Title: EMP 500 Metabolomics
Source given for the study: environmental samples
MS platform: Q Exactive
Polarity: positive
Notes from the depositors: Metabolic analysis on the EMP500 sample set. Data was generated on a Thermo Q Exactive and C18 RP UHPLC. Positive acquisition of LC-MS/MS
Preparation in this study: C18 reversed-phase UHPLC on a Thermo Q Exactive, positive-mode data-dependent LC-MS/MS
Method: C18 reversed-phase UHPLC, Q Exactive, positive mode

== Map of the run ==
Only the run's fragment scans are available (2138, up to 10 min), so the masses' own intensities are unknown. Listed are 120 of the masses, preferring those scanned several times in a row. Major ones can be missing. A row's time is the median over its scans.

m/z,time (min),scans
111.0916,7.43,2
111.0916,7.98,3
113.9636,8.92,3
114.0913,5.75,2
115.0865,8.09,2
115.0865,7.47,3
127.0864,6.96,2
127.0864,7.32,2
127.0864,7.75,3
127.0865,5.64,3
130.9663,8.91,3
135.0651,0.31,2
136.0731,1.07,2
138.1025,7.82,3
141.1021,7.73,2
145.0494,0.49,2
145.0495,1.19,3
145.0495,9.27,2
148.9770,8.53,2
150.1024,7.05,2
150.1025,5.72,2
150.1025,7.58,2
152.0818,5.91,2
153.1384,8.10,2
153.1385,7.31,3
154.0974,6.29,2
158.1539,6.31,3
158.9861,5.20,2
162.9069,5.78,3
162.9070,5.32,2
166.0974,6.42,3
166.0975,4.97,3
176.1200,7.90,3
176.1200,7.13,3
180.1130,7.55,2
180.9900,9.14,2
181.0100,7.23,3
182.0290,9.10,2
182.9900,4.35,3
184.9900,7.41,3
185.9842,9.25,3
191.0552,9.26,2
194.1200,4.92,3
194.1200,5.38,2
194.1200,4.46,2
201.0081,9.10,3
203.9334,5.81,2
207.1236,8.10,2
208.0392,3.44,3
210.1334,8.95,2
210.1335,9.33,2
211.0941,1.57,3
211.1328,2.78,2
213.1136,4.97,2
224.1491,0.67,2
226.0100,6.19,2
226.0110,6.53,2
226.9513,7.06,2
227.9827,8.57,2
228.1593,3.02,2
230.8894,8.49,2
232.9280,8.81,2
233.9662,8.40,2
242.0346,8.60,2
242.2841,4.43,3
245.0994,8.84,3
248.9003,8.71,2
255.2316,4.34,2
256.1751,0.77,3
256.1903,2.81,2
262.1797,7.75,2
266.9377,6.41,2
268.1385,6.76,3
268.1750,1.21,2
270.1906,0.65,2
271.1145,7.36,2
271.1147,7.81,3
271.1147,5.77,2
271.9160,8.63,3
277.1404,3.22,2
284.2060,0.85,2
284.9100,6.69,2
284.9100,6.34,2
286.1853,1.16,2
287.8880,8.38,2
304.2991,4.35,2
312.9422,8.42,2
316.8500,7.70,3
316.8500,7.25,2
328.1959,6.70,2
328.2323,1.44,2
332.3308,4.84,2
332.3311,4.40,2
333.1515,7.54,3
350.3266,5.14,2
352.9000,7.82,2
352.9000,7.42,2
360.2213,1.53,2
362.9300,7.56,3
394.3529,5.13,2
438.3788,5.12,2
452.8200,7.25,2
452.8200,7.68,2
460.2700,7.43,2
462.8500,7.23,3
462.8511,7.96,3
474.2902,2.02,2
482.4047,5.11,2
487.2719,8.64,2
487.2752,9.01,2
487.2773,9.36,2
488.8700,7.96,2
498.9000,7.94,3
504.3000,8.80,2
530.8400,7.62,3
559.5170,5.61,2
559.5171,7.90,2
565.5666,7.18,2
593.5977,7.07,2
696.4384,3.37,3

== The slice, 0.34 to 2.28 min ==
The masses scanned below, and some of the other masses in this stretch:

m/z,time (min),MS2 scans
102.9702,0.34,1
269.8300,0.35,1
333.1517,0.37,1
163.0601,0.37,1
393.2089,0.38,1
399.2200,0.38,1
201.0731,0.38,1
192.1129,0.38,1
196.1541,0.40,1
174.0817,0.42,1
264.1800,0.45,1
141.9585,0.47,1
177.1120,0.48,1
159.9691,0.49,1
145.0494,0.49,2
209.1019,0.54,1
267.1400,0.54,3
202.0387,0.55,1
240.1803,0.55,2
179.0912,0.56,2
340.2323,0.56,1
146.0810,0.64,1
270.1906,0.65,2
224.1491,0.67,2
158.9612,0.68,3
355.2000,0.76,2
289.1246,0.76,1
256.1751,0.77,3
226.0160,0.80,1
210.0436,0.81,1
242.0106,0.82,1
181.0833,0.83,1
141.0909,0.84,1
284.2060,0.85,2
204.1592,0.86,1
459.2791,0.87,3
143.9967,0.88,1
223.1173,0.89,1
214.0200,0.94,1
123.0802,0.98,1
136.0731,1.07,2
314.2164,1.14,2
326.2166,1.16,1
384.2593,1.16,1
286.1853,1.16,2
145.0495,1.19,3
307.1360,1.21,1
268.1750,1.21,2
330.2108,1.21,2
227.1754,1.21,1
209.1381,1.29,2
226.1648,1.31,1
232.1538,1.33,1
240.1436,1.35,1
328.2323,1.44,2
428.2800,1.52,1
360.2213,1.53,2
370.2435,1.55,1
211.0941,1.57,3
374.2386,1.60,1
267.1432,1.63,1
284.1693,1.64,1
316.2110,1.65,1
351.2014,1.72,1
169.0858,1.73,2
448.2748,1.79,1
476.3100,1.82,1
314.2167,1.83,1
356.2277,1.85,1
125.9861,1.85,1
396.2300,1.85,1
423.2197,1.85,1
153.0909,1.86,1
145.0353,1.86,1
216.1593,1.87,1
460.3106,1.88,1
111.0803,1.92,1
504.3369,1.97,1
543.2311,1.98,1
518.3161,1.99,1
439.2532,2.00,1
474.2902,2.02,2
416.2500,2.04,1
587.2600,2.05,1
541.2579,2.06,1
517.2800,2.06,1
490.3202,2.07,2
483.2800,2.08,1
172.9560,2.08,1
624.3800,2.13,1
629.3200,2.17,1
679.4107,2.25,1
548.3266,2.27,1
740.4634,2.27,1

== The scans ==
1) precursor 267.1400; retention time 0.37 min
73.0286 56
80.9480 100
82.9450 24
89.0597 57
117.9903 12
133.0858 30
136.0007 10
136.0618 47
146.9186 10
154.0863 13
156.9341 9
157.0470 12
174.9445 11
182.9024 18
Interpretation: By mass alone: 136.0618 C5H6N5+, 89.0597 C4H9O2+, 73.0286 C3H5O2+. Commonly read as 136.0618 (protonated adenine), 89.0597 (polyethylene glycol unit), though other structures fit.

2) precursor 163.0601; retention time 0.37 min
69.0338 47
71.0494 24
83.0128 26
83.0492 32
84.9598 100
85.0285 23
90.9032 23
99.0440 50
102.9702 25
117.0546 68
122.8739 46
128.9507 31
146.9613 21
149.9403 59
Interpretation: The ion is C6H11O5+. Much of the strong signal is not assigned to this ion.

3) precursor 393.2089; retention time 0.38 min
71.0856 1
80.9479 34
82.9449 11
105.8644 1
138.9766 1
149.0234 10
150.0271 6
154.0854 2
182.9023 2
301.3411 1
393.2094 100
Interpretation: Ion formula probably C16H34NaO9+. This ion alone may not settle the call.

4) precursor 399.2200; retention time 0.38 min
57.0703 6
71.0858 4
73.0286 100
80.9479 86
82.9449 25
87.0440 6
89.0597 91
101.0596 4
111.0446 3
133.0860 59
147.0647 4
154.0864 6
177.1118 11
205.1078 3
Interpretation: C17H35O10+; most likely C17H34O10 as [M+H]+. No structure assigned. Estimated probability 0.89.
Annotated peaks: m/z 177.1118 C8H17O4+; m/z 89.0597 C4H9O2+; m/z 87.0440 C4H7O2+; m/z 73.0286 C3H5O2+; m/z 71.0858 C5H11+; m/z 57.0703 C4H9+
Possible structures for C17H34O10 [M+H]+ (probability): O=COCCOCCOCCOCCOCCOCCOCCOCCO (in silico): 0.17; O=C(O)CCOCCOCCOCCOCCOCCOCCOCCO: 0.15; none of these: 0.68

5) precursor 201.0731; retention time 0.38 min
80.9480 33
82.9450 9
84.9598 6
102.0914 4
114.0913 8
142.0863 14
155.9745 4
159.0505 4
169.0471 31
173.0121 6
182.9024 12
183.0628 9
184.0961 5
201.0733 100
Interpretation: Reads as inorganic or metal-containing ion. A better scan would help confirm this. Estimated probability 0.78.

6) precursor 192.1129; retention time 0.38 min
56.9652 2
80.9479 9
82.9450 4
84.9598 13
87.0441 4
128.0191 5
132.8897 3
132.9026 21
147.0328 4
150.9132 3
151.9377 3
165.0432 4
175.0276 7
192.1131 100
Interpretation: The ion is C10H14N3O+. A better scan would help confirm this.

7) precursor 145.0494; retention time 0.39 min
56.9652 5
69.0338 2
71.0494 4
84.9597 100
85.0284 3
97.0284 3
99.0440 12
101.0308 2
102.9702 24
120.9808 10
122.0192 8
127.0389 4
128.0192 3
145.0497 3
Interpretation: Ion formula probably C6H9O4+. Much of the strong signal is not assigned to this ion.

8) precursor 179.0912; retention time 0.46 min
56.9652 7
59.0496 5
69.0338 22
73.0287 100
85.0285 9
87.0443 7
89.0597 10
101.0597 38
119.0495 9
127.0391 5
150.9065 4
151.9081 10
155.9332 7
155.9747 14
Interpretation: C7H15O5+; most likely C7H14O5 as [M+H]+. No structure assigned. Estimated probability 0.98.
Annotated peaks: m/z 127.0391 C6H7O3+; m/z 101.0597 C5H9O2+ (loss of C2H6O3); m/z 89.0597 C4H9O2+ (loss of C3H6O3); m/z 87.0443 C4H7O2+ (loss of C3H8O3); m/z 85.0285 C4H5O2+; m/z 73.0287 C3H5O2+; m/z 69.0338 C4H5O+; m/z 59.0496 C3H7O+

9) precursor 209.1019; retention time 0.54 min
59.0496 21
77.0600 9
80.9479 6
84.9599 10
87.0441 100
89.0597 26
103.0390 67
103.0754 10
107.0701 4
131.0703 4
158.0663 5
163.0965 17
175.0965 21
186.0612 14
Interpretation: The ion is C8H17O6+. Estimated probability 0.99.
Annotated peaks: m/z 163.0965 C7H15O4+ (loss of CH2O2); m/z 131.0703 C6H11O3+ (loss of C2H6O3); m/z 107.0701 C4H11O3+; m/z 103.0754 C5H11O2+; m/z 103.0390 C4H7O3+; m/z 89.0597 C4H9O2+; m/z 87.0441 C4H7O2+; m/z 77.0600 C3H9O2+; m/z 59.0496 C3H7O+

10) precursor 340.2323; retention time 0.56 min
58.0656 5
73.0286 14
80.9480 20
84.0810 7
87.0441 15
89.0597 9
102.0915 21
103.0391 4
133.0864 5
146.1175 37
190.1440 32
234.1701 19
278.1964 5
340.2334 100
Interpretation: Ion formula probably C15H34NO7+. Estimated probability 0.70.
Annotated peaks: m/z 340.2334 C15H34NO7+ precursor; m/z 278.1964 C13H28NO5+ (loss of C2H6O2); m/z 234.1701 C11H24NO4+; m/z 190.1440 C9H20NO3+; m/z 146.1175 C7H16NO2+; m/z 103.0391 C4H7O3+; m/z 102.0915 C5H12NO+; m/z 89.0597 C4H9O2+; m/z 87.0441 C4H7O2+; m/z 84.0810 C5H10N+; m/z 73.0286 C3H5O2+; m/z 58.0656 C3H8N+

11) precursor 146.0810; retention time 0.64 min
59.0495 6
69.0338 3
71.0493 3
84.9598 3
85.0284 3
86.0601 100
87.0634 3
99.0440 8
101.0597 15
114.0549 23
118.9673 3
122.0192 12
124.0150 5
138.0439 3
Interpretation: C6H12NO3+; most likely C6H11NO3 as [M+H]+. No structure assigned. Estimated probability 0.93.
Annotated peaks: m/z 114.0549 C5H8NO2+ (loss of CH4O); m/z 101.0597 C5H9O2+ (loss of CH3NO); m/z 99.0440 C5H7O2+ (loss of CH5NO); m/z 86.0601 C4H8NO+ (loss of C2H4O2); m/z 59.0495 C3H7O+ (loss of C3H5NO2)

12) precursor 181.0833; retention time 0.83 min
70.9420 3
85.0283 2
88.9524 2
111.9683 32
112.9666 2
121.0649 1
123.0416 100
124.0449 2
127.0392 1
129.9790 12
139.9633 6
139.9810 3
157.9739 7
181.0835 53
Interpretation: Ion formula probably C8H14NaO3+. Estimated probability 0.68.
Annotated peaks: m/z 181.0835 C8H14NaO3+ precursor; m/z 123.0416 C5H8NaO2+ (loss of C3H6O)
Possible structures for C8H14O3 [M+Na]+ (probability): 1-hydroxypropyl 2-methylbut-2-enoate, CC=C(C)C(=O)OC(O)CC: 0.30; 1-hydroxypropyl 3-methylbut-2-enoate, CCC(O)OC(=O)C=C(C)C: 0.08; 4-hydroxy-4-methylheptane-2,6-dione, CC(=O)CC(C)(O)CC(C)=O: 0.04; none of these: 0.58

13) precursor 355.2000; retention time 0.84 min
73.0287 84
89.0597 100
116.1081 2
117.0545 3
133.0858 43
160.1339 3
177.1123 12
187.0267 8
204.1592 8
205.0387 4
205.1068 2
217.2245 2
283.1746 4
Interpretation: By mass alone: 89.0597 C4H9O2+, 73.0287 C3H5O2+. Commonly read as 89.0597 (polyethylene glycol unit), though other structures fit.

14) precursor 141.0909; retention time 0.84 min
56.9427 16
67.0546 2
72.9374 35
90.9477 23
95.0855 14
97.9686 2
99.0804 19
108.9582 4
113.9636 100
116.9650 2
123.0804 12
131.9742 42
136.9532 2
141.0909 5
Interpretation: C8H13O2+; most likely C8H12O2 as [M+H]+. No structure assigned. Much of the strong signal is not assigned to this ion.

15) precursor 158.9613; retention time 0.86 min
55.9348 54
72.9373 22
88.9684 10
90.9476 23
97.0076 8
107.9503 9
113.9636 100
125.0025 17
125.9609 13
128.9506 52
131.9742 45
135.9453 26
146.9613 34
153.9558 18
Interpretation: Reads as salt cluster ion. Estimated probability 0.80.

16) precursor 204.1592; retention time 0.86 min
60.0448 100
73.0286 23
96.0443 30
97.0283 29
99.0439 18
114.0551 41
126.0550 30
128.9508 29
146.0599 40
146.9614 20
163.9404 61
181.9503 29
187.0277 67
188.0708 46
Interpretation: Ion formula probably C10H22NO3+. Much of the strong signal is not assigned to this ion.

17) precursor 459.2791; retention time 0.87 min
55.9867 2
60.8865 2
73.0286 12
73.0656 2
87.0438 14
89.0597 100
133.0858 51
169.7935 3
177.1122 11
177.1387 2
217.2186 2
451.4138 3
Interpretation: Tentatively decaethylene glycol, OCCOCCOCCOCCOCCOCCOCCOCCOCCOCCO (C20H42O11, [M+H]+). Estimated probability 0.66. Class: Organooxygen compounds.
Annotated peaks: m/z 177.1122 C8H17O4+; m/z 89.0597 C4H9O2+; m/z 87.0438 C4H7O2+; m/z 73.0286 C3H5O2+
Possible structures for C20H42O11 [M+H]+ (probability): decaethylene glycol, OCCOCCOCCOCCOCCOCCOCCOCCOCCOCCO: 0.66; none of these: 0.34

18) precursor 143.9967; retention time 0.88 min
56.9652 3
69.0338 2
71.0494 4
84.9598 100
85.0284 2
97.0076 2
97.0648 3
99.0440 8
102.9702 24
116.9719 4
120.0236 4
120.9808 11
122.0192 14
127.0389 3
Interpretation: Reads as inorganic or metal-containing ion. Estimated probability 0.80.

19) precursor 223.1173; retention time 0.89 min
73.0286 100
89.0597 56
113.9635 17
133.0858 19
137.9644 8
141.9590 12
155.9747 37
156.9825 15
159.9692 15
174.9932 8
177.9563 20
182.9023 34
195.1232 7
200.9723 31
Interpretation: C9H19O6+; most likely C9H18O6 as [M+H]+. No structure assigned. Much of the strong signal is not assigned to this ion.

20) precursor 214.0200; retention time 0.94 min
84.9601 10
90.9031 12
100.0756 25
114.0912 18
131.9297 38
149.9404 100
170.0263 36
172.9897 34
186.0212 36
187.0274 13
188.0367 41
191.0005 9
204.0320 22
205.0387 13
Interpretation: Unassigned.

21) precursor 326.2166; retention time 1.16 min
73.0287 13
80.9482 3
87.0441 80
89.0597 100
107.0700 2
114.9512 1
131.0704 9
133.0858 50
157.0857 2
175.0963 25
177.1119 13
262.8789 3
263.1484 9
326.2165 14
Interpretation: C14H32NO7+; most likely C14H28O7 as [M+NH4]+. No structure assigned. Estimated probability 0.89.
Annotated peaks: m/z 326.2165 C14H32NO7+ precursor; m/z 263.1484 C12H23O6+; m/z 177.1119 C8H17O4+; m/z 175.0963 C8H15O4+; m/z 131.0704 C6H11O3+; m/z 89.0597 C4H9O2+; m/z 87.0441 C4H7O2+; m/z 73.0287 C3H5O2+
Possible structures (probability): 21-Crown-7, C1COCCOCCOCCOCCOCCOCCO1 as [M+NH4]+: 0.26; C=COCCOCCOCCOCCOCCOCCO as [M+NH4]+: 0.12; 2-methyl-1,3,6,9,12,15,18-heptaoxacycloicosane, CC1OCCOCCOCCOCCOCCOCCO1 as [M+NH4]+: 0.07; NCCOCCOCCOCCOCCOCCOCCO as [M+H]+: 0.03; none of these: 0.52

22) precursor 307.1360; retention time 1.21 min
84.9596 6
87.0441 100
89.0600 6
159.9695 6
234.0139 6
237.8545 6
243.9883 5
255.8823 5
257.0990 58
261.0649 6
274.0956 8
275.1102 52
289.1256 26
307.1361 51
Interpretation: The ion is C11H24NaO8+. This ion alone may not settle the call. Estimated probability 0.96.
Annotated peaks: m/z 307.1361 C11H24NaO8+ precursor; m/z 289.1256 C11H22NaO7+ (loss of H2O); m/z 275.1102 C10H20NaO7+ (loss of CH4O); m/z 89.0600 C4H9O2+; m/z 87.0441 C4H7O2+

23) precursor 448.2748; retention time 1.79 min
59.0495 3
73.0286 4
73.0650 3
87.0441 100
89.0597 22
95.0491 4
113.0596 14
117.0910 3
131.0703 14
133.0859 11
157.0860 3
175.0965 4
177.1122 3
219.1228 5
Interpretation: Ion formula probably C18H42NO11+. Estimated probability 0.66.
Annotated peaks: m/z 219.1228 C10H19O5+; m/z 175.0965 C8H15O4+; m/z 131.0703 C6H11O3+; m/z 113.0596 C6H9O2+; m/z 95.0491 C6H7O+; m/z 89.0597 C4H9O2+; m/z 87.0441 C4H7O2+; m/z 73.0286 C3H5O2+

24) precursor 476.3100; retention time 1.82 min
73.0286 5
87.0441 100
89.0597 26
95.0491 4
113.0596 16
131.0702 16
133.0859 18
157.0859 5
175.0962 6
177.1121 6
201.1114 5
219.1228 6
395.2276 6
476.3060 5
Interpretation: By mass alone: 131.0702 C6H11O3+, 113.0596 C6H9O2+, 89.0597 C4H9O2+, 87.0441 C4H7O2+. Commonly read as 89.0597 (polyethylene glycol unit), though other structures fit. Ranked ion formulas (unconfirmed): C22H48NNaO6P+ 0.32.

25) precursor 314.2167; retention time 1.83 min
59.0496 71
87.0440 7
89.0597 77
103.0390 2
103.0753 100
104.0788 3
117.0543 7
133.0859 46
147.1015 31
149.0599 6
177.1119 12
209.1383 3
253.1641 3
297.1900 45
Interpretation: [M+NH4]+ of C13H28O7, probably hexaethylene glycol monomethyl ether, COCCOCCOCCOCCOCCOCCO. Estimated probability 0.78. Class: Organooxygen compounds.
Annotated peaks: m/z 297.1900 C13H29O7+ (loss of NH3); m/z 149.0599 C9H9O2+; m/z 147.1015 C7H15O3+ (*CCOCCOCCOC); m/z 117.0543 C5H9O3+; m/z 103.0753 C5H11O2+ (*CCOCCOC); m/z 89.0597 C4H9O2+; m/z 87.0440 C4H7O2+; m/z 59.0496 C3H7O+
Possible structures for C13H28O7 [M+NH4]+ (probability): hexaethylene glycol monomethyl ether, COCCOCCOCCOCCOCCOCCO: 0.78; none of these: 0.22

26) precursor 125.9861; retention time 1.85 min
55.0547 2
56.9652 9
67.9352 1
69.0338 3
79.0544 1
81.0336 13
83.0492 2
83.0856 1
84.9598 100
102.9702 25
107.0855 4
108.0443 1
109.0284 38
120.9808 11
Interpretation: Likely calcium adduct ion: CaC3H4NO2+. Estimated probability 0.65.

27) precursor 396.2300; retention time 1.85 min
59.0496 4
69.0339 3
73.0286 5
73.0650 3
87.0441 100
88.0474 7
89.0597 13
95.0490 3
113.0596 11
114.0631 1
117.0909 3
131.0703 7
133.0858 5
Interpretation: By mass alone: 131.0703 C6H11O3+, 89.0597 C4H9O2+, 87.0441 C4H7O2+. Ranked ion formulas (unconfirmed): C21H35NO4P+ 0.64. If right, neutral C21H34NO4P, [M+H]+.

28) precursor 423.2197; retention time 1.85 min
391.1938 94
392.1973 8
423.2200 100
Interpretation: C17H36NaO10+; most likely C17H36O10 as [M+Na]+. No structure assigned. This ion alone may not settle the call. Estimated probability 0.83.
Annotated peaks: m/z 423.2200 C17H36NaO10+ precursor; m/z 391.1938 C16H32NaO9+ (loss of CH4O)

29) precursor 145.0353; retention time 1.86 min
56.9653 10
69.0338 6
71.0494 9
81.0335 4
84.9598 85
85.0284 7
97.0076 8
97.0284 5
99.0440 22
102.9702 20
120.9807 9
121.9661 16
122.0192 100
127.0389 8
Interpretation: By mass alone: 99.0440 C5H7O2+, 85.0284 C4H5O2+, 71.0494 C4H7O+, 69.0338 C4H5O+.

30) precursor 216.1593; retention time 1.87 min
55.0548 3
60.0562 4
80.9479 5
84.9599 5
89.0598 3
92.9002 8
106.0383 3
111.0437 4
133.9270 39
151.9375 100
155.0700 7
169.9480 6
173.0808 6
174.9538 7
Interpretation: Reads as inorganic or metal-containing ion. Estimated probability 0.80.

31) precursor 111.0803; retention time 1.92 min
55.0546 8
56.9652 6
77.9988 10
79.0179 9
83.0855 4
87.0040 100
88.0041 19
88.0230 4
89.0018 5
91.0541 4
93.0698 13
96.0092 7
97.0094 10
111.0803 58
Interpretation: Ion formula probably C7H11O+. Possibly formed in the source. Much of the strong signal is not assigned to this ion.

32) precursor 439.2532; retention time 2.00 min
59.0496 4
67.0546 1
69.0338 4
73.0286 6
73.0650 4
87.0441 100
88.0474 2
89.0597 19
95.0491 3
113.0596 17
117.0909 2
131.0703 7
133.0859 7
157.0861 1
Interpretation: C20H39O10+; most likely C20H38O10 as [M+H]+. No structure assigned. Estimated probability 0.85.
Annotated peaks: m/z 131.0703 C6H11O3+; m/z 113.0596 C6H9O2+; m/z 89.0597 C4H9O2+; m/z 87.0441 C4H7O2+; m/z 73.0286 C3H5O2+; m/z 59.0496 C3H7O+
Possible structures for C20H38O10 [M+H]+ (probability): C=C(C)C(=O)OCCOCCOCCOCCOCCOCCOCCOCCO: 0.08; C=COCCOCCOCCOCCOCCOCCOCCOCCOC(C)=O: 0.06; CC(=O)OCCOCCOCCOCCOCCOCCOCC1COC(C)(C)O1 (in silico): 0.04; none of these: 0.82

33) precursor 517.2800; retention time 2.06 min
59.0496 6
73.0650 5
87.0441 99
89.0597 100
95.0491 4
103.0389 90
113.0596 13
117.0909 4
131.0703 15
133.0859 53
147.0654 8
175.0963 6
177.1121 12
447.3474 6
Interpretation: Ranked ion formulas (unconfirmed): C29H41O8+ 0.70. Assuming C29H41O8+: fragment formulas: 175.0963 C8H15O4+, 147.0654 C6H11O4+, 131.0703 C6H11O3+, 117.0909 C6H13O2+, 113.0596 C6H9O2+, 103.0389 C4H7O3+, 95.0491 C6H7O+, 87.0441 C4H7O2+, 73.0650 C4H9O+, 59.0496 C3H7O+.

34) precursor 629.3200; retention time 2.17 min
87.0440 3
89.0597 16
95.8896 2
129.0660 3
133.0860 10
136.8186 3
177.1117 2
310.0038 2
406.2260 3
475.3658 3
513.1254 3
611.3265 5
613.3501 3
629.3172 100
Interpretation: By mass alone: 129.0660 C5H9N2O2+, 89.0597 C4H9O2+, 87.0440 C4H7O2+. Commonly read as 89.0597 (polyethylene glycol unit), though other structures fit.

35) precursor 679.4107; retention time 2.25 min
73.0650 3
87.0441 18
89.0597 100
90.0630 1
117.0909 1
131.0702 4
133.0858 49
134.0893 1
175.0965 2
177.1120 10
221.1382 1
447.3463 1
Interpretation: [M+H]+ of C30H62O16, probably HO-PEG15-OH, OCCOCCOCCOCCOCCOCCOCCOCCOCCOCCOCCOCCOCCOCCOCCO. Estimated probability 0.86. Class: Organooxygen compounds.
Annotated peaks: m/z 177.1120 C8H17O4+ (*CCOCCOCCOCCO); m/z 131.0702 C6H11O3+; m/z 89.0597 C4H9O2+ (*CCOCCO); m/z 87.0441 C4H7O2+
Possible structures for C30H62O16 [M+H]+ (probability): HO-PEG15-OH, OCCOCCOCCOCCOCCOCCOCCOCCOCCOCCOCCOCCOCCOCCOCCO: 0.86; none of these: 0.14

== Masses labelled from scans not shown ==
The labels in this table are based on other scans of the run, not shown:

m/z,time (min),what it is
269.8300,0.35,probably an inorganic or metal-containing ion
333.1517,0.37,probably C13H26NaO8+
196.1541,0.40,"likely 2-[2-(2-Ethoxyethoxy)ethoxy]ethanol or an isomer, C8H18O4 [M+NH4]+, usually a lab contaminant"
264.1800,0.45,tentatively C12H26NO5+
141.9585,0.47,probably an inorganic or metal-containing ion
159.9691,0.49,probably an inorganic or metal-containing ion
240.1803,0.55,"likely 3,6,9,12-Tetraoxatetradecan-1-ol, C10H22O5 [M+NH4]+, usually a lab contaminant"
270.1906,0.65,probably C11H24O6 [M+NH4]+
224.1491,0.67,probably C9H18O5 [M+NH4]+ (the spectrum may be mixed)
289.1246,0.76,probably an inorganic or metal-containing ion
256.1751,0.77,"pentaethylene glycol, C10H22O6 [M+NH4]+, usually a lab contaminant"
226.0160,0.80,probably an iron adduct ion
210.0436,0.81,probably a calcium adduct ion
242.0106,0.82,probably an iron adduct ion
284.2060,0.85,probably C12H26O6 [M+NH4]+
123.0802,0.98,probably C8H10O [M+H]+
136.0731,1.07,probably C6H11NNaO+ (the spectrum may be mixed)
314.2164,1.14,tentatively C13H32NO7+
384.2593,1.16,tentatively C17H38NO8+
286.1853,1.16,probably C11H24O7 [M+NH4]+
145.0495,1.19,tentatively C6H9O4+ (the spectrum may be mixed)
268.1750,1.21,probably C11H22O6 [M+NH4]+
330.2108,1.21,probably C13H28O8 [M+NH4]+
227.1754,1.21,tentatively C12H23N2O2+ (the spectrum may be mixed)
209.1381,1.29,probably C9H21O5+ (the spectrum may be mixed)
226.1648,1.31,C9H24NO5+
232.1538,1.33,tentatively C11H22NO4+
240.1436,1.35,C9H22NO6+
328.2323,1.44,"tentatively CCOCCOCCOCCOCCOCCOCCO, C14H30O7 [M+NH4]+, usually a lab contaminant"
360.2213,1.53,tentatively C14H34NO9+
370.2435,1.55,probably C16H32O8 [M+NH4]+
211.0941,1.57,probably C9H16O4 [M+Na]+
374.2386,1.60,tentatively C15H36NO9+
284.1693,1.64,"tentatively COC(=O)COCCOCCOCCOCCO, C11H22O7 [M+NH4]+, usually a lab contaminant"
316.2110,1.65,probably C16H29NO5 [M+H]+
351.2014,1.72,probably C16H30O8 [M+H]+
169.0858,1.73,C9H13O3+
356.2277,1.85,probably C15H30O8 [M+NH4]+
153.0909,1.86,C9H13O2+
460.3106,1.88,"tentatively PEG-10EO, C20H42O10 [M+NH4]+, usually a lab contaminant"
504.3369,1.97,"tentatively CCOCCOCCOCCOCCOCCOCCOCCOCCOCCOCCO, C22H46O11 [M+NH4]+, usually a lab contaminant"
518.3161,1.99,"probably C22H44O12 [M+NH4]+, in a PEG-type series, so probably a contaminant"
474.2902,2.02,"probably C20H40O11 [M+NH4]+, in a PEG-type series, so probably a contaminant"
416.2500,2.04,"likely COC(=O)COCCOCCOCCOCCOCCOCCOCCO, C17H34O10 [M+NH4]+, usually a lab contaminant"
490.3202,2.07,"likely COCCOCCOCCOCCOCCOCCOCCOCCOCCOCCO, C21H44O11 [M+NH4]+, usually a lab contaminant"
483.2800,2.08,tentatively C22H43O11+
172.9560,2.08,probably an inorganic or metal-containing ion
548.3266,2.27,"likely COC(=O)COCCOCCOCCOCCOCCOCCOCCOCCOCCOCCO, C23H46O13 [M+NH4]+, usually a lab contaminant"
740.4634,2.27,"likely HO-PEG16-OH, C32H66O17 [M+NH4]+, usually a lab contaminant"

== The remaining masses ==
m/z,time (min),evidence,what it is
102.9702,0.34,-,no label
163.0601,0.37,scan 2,probably C6H11O5+ (the spectrum may be mixed)
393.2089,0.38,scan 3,tentatively C16H34NaO9+
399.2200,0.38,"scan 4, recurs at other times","probably C17H34O10 [M+H]+ (perhaps background, or a peak's tail)"
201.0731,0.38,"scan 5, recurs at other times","probably an inorganic or metal-containing ion (perhaps background, or a peak's tail)"
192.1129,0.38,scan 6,probably C10H14N3O+
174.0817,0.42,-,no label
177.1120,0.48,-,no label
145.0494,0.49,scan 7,tentatively C6H9O4+ (the spectrum may be mixed)
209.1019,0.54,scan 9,C8H17O6+
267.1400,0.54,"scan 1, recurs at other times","no label (perhaps background, or a peak's tail)"
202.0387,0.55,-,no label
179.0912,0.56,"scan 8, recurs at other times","probably C7H14O5 [M+H]+ (perhaps background, or a peak's tail)"
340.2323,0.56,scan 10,tentatively C15H34NO7+
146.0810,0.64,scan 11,probably C6H11NO3 [M+H]+
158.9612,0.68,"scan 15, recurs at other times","probably a salt cluster ion (perhaps background, or a peak's tail)"
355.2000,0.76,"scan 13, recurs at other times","no label (perhaps background, or a peak's tail)"
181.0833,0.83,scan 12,tentatively C8H14NaO3+
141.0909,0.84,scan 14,probably C8H12O2 [M+H]+ (the spectrum may be mixed)
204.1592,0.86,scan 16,tentatively C10H22NO3+ (the spectrum may be mixed)
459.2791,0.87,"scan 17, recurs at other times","tentatively decaethylene glycol, C20H42O11 [M+H]+, usually a lab contaminant (perhaps background, or a peak's tail)"
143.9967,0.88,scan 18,probably an inorganic or metal-containing ion
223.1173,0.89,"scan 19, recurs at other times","probably C9H18O6 [M+H]+ (the spectrum may be mixed) (perhaps background, or a peak's tail)"
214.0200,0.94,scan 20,no label
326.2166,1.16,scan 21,probably C14H28O7 [M+NH4]+
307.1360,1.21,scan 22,probably C11H24NaO8+
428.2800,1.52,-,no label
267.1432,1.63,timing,"probably [M+H]+ of the molecule that gives 284.1693 (tentatively COC(=O)COCCOCCOCCOCCO), usually a lab contaminant"
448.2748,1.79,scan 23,"tentatively C18H42NO11+, in a PEG-type series, so probably a contaminant"
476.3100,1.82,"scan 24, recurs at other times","no label (perhaps background, or a peak's tail)"
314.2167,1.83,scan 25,"likely hexaethylene glycol monomethyl ether, C13H28O7 [M+NH4]+, usually a lab contaminant"
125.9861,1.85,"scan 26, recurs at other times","probably a calcium adduct ion (perhaps background, or a peak's tail)"
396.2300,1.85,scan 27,no label
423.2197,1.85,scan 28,probably C17H36O10 [M+Na]+
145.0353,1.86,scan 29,no label
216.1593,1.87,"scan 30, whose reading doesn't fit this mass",no label
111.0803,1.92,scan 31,tentatively C7H11O+ (the spectrum may be mixed)
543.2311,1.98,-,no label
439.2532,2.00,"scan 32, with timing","probably [M+H-H2O]+ of the molecule that gives 474.2902 (C20H40O11), in a PEG-type series, so probably a contaminant"
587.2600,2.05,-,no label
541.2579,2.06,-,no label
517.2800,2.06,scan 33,no label
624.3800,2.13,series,"probably a PEG-type polymer or detergent, one of a series with steps of C2H4O"
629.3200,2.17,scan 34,no label
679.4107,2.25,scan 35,"likely HO-PEG15-OH, C30H62O16 [M+H]+, usually a lab contaminant"

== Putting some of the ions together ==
- At 1.64 min, 2 masses probably come from one molecule, tentatively COC(=O)COCCOCCOCCOCCO (C11H22O7), usually a lab contaminant: 284.1693 [M+NH4]+ and 267.1432 [M+H]+.
- At 2.02 min, 2 masses probably come from one molecule, C20H40O11, in a PEG-type series, so probably a contaminant: 474.2902 [M+NH4]+ and 439.2532 [M+H-H2O]+.